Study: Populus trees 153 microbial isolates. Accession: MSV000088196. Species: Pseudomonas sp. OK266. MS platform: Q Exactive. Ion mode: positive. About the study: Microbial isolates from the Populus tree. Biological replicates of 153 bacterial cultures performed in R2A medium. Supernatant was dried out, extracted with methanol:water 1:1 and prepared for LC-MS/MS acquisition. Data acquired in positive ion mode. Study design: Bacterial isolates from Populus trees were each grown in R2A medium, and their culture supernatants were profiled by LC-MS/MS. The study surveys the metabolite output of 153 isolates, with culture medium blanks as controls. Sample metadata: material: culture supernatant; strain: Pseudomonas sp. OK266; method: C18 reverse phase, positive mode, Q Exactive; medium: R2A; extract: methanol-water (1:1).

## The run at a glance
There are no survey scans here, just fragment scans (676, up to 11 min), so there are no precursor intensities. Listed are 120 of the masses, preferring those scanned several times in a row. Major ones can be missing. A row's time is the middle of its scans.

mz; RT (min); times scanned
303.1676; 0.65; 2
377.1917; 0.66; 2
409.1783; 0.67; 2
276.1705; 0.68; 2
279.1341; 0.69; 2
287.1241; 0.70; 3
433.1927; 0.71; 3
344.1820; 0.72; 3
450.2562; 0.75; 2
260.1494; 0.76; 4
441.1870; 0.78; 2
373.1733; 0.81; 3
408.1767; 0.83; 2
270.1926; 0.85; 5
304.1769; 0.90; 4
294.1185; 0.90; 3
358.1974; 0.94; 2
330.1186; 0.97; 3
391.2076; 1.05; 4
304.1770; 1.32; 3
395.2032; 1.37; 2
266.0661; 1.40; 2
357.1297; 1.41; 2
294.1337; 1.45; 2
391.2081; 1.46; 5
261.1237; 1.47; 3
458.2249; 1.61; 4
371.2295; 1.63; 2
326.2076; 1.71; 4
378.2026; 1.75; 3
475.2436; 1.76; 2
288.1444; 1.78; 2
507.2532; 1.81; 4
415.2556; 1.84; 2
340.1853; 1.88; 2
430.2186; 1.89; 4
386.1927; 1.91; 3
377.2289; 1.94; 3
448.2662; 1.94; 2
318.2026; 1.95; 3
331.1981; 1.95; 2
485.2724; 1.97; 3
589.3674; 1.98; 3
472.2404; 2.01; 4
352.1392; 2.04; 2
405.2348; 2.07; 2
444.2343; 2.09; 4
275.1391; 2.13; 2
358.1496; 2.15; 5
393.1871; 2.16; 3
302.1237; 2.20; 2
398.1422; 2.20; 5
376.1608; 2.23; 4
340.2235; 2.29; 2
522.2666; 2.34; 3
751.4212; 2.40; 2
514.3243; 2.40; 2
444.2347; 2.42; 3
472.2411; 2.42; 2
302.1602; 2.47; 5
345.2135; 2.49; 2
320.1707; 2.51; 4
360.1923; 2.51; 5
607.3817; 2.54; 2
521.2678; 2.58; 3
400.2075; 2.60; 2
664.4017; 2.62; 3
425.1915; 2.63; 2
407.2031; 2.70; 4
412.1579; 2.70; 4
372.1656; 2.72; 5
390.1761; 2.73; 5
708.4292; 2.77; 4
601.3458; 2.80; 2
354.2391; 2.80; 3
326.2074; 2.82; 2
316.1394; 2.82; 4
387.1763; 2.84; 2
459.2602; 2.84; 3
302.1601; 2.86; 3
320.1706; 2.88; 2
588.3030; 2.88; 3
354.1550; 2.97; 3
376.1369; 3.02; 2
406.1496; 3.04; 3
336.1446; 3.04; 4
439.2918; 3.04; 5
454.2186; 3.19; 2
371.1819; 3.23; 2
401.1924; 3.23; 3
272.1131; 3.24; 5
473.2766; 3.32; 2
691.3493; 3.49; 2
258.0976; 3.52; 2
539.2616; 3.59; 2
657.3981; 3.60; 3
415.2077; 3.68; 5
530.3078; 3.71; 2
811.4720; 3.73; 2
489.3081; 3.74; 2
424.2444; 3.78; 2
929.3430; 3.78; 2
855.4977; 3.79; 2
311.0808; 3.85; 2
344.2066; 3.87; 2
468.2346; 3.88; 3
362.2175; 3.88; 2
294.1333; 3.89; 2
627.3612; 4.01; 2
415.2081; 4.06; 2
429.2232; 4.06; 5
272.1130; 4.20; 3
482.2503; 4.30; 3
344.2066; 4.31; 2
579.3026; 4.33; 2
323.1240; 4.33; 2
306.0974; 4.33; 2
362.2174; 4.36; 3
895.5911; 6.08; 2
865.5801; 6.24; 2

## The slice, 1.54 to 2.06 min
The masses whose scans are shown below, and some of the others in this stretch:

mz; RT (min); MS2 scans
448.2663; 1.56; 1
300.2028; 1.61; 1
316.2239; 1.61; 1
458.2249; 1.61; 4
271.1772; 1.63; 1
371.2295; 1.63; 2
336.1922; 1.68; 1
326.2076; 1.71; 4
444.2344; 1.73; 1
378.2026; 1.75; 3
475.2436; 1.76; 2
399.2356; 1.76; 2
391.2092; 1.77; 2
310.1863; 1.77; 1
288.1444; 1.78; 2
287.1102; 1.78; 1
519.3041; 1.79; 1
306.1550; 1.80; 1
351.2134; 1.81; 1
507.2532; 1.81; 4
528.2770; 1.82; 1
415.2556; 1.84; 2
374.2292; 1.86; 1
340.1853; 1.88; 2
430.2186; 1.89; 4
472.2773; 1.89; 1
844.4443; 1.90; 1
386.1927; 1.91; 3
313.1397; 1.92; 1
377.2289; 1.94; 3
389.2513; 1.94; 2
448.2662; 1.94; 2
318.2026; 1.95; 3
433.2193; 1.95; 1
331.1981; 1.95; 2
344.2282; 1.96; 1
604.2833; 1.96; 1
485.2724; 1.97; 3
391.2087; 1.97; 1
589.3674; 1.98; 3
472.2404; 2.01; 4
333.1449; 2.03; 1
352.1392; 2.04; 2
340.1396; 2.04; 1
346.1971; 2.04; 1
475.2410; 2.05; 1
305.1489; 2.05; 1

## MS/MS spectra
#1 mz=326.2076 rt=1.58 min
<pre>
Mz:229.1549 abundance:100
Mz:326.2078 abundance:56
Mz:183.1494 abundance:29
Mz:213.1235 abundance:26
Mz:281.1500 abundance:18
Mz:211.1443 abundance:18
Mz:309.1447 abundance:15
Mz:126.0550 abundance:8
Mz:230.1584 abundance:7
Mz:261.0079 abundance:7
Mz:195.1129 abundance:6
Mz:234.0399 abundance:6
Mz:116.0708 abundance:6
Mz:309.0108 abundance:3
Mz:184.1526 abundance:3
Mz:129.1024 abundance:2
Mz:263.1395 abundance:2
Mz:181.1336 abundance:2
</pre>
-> Mass differences fit C2H7N to 281.1500. Fragment formulas: 281.1500 C14H21N2O4+, 229.1549 C11H21N2O3+, 213.1235 C10H17N2O3+, 183.1494 C10H19N2O+. Likely formula C16H27N3O4 ([M+H]+, ion C16H28N3O4+). Class: Polypeptides.
Structure candidates for C16H27N3O4 [M+H]+, most likely first:
- 20% Pro-Ile-Pro, CCC(C)C(NC(=O)C1CCCN1)C(=O)N1CCCC1C(=O)O
- 11% Pro-Pro-Ile, CCC(C)C(NC(=O)C1CCCN1C(=O)C1CCCN1)C(=O)O
- 8% Pro-Leu-Pro, CC(C)CC(NC(=O)C1CCCN1)C(=O)N1CCCC1C(=O)O
- 5% Pro-Pro-Leu, CC(C)CC(NC(=O)C1CCCN1C(=O)C1CCCN1)C(=O)O
- 56% other

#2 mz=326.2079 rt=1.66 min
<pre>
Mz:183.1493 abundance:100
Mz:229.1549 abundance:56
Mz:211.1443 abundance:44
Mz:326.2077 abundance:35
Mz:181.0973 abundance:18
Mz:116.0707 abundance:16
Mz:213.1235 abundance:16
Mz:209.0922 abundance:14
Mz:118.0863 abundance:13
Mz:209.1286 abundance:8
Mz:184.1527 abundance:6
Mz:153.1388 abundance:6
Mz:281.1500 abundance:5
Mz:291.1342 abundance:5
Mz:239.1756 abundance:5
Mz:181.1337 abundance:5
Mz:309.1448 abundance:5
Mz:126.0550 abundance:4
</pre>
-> Fragment formulas: 229.1549 C11H21N2O3+, 211.1443 C11H19N2O2+, 183.1493 C10H19N2O+. Likely formula C16H27N3O4 ([M+H]+, ion C16H28N3O4+). Class: Polypeptides.
Structure candidates for C16H27N3O4 [M+H]+, most likely first:
- 20% Pro-Ile-Pro, CCC(C)C(NC(=O)C1CCCN1)C(=O)N1CCCC1C(=O)O
- 11% Pro-Pro-Ile, CCC(C)C(NC(=O)C1CCCN1C(=O)C1CCCN1)C(=O)O
- 8% Pro-Leu-Pro, CC(C)CC(NC(=O)C1CCCN1)C(=O)N1CCCC1C(=O)O
- 5% Pro-Pro-Leu, CC(C)CC(NC(=O)C1CCCN1C(=O)C1CCCN1)C(=O)O
- 56% other

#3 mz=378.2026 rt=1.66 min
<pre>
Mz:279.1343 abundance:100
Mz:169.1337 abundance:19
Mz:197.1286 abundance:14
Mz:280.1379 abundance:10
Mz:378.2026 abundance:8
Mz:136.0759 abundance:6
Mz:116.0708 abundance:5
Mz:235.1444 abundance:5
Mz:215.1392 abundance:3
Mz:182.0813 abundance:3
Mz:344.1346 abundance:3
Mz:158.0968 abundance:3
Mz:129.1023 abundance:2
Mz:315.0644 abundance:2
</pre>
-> [M+H]+ of C19H27N3O5; a weak lead is Val-Pro-Tyr, CC(C)C(N)C(=O)N1CCCC1C(=O)NC(Cc1ccc(O)cc1)C(=O)O or something close to it. Class: Carboxylic acids and derivatives.

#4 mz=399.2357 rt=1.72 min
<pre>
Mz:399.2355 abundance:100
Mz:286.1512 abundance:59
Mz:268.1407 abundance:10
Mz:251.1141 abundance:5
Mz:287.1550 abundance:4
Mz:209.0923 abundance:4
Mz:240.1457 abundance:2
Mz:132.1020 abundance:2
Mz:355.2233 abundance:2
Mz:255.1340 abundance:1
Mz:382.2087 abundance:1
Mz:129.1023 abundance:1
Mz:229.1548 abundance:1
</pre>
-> Fragments: 286.1512 C11H20N5O4+, 268.1407 C11H18N5O3+, 251.1141 C11H15N4O3+, 209.0923 C10H13N2O3+. Likely formula C17H30N6O5 ([M+H]+, ion C17H31N6O5+).

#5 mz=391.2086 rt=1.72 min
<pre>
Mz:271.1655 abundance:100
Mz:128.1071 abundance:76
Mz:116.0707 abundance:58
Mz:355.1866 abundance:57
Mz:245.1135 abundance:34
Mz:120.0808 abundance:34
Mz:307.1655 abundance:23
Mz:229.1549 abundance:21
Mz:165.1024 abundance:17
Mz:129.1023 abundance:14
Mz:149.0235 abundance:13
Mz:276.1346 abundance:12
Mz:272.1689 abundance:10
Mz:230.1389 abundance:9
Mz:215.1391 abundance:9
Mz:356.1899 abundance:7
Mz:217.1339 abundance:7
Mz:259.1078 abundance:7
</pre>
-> Mass differences fit 2 H2O to 355.1866, C6H10O5 to 229.1549. Tentative composition C17H31N2O8+. A better scan would help confirm this.

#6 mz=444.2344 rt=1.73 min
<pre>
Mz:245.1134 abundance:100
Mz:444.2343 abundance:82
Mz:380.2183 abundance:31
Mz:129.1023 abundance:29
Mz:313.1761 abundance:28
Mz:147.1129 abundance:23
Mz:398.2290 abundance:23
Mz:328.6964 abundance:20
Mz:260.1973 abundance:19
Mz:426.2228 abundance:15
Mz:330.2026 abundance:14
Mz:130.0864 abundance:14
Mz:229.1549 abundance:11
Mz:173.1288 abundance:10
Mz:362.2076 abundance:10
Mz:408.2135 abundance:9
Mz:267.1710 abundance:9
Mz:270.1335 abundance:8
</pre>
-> Mass differences fit H2O to 426.2228, CH2O2 to 398.2290, CH2O2 + H2O to 380.2183. Likely formula C20H33N3O8 ([M+H]+, ion C20H34N3O8+).

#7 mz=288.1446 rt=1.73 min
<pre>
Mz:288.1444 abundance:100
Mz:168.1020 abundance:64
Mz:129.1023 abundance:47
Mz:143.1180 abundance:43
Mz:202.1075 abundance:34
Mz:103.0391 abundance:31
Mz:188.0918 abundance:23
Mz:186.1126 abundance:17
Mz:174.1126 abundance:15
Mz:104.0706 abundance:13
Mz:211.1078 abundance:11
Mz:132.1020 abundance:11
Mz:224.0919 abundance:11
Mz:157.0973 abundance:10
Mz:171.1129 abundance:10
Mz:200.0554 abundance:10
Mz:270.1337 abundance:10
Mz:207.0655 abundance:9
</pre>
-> Mass differences fit H2O to 270.1337. Likely formula C13H21NO6 ([M+H]+, ion C13H22NO6+). Class: Carboxylic acids and derivatives.

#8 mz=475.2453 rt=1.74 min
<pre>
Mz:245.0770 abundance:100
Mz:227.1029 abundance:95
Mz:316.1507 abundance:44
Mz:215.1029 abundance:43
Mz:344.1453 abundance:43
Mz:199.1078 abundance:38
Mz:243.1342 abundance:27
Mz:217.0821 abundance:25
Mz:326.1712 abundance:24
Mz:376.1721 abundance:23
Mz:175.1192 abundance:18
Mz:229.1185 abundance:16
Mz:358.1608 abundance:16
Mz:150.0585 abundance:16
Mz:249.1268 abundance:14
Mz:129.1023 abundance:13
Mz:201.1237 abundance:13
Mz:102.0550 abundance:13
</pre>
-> Small ions: 102.0550 C4H8NO2+.

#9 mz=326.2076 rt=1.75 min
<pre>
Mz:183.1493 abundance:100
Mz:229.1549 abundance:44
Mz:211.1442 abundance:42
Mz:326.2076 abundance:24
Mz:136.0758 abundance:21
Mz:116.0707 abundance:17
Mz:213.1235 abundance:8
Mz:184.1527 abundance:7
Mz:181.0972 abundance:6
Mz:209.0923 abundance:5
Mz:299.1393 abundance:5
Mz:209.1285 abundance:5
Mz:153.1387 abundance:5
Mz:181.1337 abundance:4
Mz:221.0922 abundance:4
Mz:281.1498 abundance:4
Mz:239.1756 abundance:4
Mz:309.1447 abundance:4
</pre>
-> Fragments: 229.1549 C11H21N2O3+, 183.1493 C10H19N2O+. Likely formula C16H27N3O4 ([M+H]+, ion C16H28N3O4+).

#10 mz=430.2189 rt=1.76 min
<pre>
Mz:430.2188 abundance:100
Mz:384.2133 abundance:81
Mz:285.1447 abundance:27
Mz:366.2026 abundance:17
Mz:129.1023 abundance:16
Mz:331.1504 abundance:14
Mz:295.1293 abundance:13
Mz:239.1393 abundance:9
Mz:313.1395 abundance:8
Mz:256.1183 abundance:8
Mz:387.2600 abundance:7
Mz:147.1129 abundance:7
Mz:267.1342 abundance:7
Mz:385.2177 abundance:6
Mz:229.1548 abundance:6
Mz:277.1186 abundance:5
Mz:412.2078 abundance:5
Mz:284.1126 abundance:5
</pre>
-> Fragments: 384.2133 C18H30N3O6+, 285.1447 C13H21N2O5+. Likely formula C19H31N3O8 ([M+H]+, ion C19H32N3O8+). Class: Carboxylic acids and derivatives.

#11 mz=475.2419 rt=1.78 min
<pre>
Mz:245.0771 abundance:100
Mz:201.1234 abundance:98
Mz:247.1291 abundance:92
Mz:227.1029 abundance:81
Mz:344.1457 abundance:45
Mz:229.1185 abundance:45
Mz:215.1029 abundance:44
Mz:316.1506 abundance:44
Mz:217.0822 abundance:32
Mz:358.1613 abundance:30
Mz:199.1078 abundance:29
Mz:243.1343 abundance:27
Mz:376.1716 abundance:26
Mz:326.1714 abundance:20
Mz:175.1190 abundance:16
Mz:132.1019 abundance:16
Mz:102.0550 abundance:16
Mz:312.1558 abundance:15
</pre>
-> Tentative composition C20H35N4O9+. A better scan would help confirm this.

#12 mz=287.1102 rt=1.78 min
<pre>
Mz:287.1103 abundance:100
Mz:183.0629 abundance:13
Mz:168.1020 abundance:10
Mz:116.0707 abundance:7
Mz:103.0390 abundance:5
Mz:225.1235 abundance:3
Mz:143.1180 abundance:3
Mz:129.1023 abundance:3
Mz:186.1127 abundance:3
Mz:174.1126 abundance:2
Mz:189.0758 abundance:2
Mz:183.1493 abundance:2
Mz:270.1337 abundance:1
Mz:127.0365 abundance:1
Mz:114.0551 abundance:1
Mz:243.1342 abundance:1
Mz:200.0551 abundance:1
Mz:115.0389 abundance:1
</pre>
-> Small ions: 116.0707 C5H10NO2+, 115.0389 C5H7O3+, 114.0551 C5H8NO2+, 103.0390 C4H7O3+.

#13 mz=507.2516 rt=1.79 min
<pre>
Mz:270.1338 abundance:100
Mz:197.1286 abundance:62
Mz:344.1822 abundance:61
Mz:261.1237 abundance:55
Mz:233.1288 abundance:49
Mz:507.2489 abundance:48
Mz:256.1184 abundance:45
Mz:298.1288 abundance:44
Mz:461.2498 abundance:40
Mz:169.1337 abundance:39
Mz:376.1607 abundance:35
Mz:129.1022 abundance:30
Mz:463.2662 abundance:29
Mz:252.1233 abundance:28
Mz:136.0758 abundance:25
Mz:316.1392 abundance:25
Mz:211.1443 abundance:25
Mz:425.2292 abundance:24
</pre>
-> Small ions: 169.1337 C9H17N2O+, 136.0758 C8H10NO+. Possible markers: 136.0758 (tyrosine immonium).

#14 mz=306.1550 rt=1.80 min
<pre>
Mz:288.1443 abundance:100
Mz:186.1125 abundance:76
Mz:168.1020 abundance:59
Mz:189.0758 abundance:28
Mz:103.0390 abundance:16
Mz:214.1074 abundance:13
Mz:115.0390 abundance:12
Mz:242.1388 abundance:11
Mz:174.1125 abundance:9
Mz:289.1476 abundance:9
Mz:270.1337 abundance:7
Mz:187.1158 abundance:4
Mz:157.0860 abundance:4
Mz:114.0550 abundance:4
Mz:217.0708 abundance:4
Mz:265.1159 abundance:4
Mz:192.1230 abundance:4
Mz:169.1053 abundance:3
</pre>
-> Peaks explained: 288.1443 C13H22NO6+, 189.0758 C8H13O5+, 186.1125 C9H16NO3+, 168.1020 C9H14NO2+. Likely formula C13H23NO7 ([M+H]+, ion C13H24NO7+).

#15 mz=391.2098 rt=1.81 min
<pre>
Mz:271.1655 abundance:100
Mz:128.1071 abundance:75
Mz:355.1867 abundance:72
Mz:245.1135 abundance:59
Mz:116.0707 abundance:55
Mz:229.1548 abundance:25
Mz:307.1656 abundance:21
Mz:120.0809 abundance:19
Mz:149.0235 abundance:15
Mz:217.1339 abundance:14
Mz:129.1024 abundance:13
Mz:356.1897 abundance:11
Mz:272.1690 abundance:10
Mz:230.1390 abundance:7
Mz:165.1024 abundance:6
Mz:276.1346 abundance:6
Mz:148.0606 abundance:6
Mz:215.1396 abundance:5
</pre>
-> Small ions: 165.1024 C9H13N2O+, 148.0606 C5H10NO4+, 128.1071 C7H14NO+, 120.0809 C8H10N+, 116.0707 C5H10NO2+. Possible markers: 120.0809 (phenylalanine immonium).

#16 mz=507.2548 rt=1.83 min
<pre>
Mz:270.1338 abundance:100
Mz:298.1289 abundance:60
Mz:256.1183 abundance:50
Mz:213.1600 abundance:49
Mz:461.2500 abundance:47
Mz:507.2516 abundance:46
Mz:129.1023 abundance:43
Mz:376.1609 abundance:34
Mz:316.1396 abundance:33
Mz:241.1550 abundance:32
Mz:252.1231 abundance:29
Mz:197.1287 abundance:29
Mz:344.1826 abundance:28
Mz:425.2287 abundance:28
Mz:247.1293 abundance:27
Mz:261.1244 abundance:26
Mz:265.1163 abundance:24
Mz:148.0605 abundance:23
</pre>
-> Assigned ions: 298.1289 C14H20NO6+, 270.1338 C13H20NO5+, 256.1183 C12H18NO5+, 213.1600 C11H21N2O2+. Ion C22H39N2O11+; neutral C22H38N2O11, RDBE 5; structure open.

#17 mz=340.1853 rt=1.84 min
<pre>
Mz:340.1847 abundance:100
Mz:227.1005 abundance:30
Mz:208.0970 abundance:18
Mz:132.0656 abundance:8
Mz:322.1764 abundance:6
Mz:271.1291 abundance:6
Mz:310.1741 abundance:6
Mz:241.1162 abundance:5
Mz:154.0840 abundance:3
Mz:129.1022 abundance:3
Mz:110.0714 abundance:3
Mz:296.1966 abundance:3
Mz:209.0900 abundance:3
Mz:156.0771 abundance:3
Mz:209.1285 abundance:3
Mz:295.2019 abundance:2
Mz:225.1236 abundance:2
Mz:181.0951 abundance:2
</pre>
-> Mass differences fit CH2O to 310.1741. Likely formula C14H27N3O5 ([M+Na]+, ion C14H27N3NaO5+). A better scan would help confirm this.

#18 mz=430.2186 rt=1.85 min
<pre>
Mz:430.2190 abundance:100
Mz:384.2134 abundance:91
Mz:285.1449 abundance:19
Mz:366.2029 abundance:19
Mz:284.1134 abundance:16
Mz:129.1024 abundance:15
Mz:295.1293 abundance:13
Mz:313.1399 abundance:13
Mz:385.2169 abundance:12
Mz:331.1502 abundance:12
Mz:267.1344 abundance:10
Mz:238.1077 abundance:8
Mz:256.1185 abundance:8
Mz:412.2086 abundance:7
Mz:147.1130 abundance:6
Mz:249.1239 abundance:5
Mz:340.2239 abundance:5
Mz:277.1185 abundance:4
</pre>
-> Peaks explained: 384.2134 C18H30N3O6+, 366.2029 C18H28N3O5+, 285.1449 C13H21N2O5+. Likely formula C19H31N3O8 ([M+H]+, ion C19H32N3O8+). Class: Carboxylic acids and derivatives.

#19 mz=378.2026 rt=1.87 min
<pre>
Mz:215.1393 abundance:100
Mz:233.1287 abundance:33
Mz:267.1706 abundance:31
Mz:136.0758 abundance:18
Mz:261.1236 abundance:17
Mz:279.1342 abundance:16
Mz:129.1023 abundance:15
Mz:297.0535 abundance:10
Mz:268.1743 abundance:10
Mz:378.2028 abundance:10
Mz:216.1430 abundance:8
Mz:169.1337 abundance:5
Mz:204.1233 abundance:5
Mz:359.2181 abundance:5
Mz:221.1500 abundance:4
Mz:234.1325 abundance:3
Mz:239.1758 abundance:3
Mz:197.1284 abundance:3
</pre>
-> Assigned ions: 267.1706 C14H23N2O3+, 233.1287 C13H17N2O2+, 215.1393 C10H19N2O3+. Likely Tyr-Pro-Val, CC(C)C(NC(=O)C1CCCN1C(=O)C(N)Cc1ccc(O)cc1)C(=O)O or a close isomer (C19H27N3O5, [M+H]+).

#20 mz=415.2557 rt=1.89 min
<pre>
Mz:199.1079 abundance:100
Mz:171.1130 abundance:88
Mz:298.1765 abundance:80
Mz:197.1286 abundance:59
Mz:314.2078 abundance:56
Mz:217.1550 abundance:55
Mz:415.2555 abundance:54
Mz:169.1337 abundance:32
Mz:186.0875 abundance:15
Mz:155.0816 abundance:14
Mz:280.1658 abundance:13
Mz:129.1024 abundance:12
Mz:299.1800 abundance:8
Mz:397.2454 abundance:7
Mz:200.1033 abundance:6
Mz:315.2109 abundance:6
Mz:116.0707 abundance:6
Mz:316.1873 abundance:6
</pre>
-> Assigned ions: 314.2078 C15H28N3O4+, 298.1765 C14H24N3O4+, 217.1550 C10H21N2O3+, 199.1079 C9H15N2O3+, 197.1286 C10H17N2O2+, 171.1130 C8H15N2O2+. Likely formula C19H34N4O6 ([M+H]+, ion C19H35N4O6+). Class: Polypeptides.
Structure candidates for C19H34N4O6 [M+H]+, most likely first:
- 18% CC(C)C(NC(=O)C(NC(=O)C1CCCN1C(=O)C(N)C(C)O)C(C)C)C(=O)O (in silico)
- 82% other

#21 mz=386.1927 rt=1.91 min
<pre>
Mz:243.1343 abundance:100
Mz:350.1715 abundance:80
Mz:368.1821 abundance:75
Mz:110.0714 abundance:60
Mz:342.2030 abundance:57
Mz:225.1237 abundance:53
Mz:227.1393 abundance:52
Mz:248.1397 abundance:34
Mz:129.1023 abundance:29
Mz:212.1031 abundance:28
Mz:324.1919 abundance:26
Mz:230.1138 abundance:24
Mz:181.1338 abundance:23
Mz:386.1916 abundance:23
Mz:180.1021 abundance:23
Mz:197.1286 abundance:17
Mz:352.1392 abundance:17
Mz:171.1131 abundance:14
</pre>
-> Fragments: 368.1821 C17H26N3O6+, 350.1715 C17H24N3O5+, 243.1343 C11H19N2O4+. Tentative composition C17H28N3O7+.

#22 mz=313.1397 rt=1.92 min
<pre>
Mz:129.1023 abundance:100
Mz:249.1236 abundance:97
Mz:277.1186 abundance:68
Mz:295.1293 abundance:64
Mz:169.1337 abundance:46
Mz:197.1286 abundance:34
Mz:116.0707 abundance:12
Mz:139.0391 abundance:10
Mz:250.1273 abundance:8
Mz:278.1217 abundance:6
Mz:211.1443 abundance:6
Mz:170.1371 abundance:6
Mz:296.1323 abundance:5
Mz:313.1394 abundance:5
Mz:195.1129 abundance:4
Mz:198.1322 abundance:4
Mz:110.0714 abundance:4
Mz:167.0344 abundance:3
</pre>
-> Fragments: 295.1293 C14H19N2O5+, 277.1186 C14H17N2O4+, 249.1236 C13H17N2O3+, 169.1337 C9H17N2O+. Likely formula C14H20N2O6 ([M+H]+, ion C14H21N2O6+).

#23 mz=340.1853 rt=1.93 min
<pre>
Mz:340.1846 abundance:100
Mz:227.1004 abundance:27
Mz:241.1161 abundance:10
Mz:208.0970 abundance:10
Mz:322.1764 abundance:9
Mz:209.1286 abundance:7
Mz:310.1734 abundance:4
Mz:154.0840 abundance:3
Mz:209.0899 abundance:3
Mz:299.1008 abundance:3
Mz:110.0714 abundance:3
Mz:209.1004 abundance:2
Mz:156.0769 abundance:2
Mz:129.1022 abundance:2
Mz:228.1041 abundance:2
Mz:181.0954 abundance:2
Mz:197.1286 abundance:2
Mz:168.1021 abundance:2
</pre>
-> Tentative composition C14H27N3NaO5+. A better scan would help confirm this.

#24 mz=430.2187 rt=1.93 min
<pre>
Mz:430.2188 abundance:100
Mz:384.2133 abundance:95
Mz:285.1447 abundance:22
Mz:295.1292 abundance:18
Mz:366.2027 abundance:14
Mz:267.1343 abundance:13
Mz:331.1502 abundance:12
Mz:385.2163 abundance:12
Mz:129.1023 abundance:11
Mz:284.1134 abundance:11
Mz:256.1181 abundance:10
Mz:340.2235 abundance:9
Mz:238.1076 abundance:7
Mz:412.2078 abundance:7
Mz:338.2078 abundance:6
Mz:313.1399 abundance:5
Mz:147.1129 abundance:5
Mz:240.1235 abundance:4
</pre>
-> Likely formula C19H31N3O8 ([M+H]+, ion C19H32N3O8+). Class: Carboxylic acids and derivatives.

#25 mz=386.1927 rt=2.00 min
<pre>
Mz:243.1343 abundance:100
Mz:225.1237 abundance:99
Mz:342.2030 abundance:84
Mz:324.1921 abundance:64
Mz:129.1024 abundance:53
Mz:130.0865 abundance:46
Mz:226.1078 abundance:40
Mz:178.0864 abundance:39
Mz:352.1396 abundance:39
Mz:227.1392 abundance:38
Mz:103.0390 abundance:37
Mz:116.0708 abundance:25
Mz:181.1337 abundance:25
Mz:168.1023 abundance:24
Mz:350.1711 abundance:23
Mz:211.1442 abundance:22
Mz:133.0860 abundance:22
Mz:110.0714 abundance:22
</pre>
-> Peaks explained: 243.1343 C11H19N2O4+, 225.1237 C11H17N2O3+. Likely formula C17H27N3O7 ([M+H]+, ion C17H28N3O7+).

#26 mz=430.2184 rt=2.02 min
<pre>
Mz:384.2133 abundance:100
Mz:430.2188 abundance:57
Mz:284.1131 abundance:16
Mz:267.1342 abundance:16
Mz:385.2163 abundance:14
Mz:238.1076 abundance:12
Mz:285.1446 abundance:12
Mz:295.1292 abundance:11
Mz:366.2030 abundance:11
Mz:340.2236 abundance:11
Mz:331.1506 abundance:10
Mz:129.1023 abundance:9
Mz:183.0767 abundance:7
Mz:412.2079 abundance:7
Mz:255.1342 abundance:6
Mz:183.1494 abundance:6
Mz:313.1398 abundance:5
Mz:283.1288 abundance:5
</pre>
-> Fragment formulas: 384.2133 C18H30N3O6+, 284.1131 C13H18NO6+. Likely formula C19H31N3O8 ([M+H]+, ion C19H32N3O8+). Class: Carboxylic acids and derivatives.

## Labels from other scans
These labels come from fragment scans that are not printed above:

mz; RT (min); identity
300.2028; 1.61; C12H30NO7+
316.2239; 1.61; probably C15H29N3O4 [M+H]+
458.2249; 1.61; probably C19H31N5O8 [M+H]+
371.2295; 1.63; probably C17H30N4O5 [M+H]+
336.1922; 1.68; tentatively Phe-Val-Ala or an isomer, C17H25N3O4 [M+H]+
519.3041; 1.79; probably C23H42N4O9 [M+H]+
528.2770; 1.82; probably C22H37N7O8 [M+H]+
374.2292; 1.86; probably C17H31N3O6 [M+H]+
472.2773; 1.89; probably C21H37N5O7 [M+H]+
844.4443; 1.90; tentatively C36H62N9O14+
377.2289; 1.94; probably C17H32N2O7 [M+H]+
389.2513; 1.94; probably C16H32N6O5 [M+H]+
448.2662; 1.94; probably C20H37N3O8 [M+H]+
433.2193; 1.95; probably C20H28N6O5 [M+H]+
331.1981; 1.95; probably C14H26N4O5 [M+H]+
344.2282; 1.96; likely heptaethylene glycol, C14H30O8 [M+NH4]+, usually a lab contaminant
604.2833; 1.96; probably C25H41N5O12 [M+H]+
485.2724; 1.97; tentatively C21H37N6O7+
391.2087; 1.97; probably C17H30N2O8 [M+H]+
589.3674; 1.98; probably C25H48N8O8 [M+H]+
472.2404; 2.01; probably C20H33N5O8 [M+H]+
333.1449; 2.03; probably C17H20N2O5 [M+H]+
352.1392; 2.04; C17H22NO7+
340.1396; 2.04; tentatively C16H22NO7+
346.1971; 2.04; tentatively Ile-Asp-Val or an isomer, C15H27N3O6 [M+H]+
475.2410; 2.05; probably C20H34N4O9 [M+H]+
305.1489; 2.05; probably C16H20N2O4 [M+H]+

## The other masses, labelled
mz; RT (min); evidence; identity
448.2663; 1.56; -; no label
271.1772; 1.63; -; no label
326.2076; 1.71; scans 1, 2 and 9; probably C16H27N3O4 [M+H]+
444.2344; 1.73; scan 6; probably C20H33N3O8 [M+H]+
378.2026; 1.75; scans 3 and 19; likely Tyr-Pro-Val or an isomer, C19H27N3O5 [M+H]+
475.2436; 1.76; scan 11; tentatively C20H35N4O9+
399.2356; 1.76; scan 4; probably C17H30N6O5 [M+H]+
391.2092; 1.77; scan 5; tentatively C17H31N2O8+
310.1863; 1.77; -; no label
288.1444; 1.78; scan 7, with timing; probably [M+H-H2O]+ of the molecule that gives 306.1550 (C13H23NO7)
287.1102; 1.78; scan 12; no label
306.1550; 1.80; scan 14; probably C13H23NO7 [M+H]+
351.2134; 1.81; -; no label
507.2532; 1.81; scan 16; C22H39N2O11+
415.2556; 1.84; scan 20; probably C19H34N4O6 [M+H]+
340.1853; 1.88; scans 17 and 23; probably C14H27N3O5 [M+Na]+
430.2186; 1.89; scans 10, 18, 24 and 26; probably C19H31N3O8 [M+H]+
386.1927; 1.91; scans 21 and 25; probably C17H27N3O7 [M+H]+
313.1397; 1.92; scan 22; probably C14H20N2O6 [M+H]+
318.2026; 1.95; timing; probably [M+H]+ of the molecule that gives 340.1853 (C14H27N3O5)

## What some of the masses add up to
- At 1.80 min, 2 masses probably come from one molecule, C13H23NO7: 306.1550 [M+H]+ and 288.1444 [M+H-H2O]+.
- At 1.88 min, 2 masses probably come from one molecule, C14H27N3O5: 340.1853 [M+Na]+ and 318.2026 [M+H]+.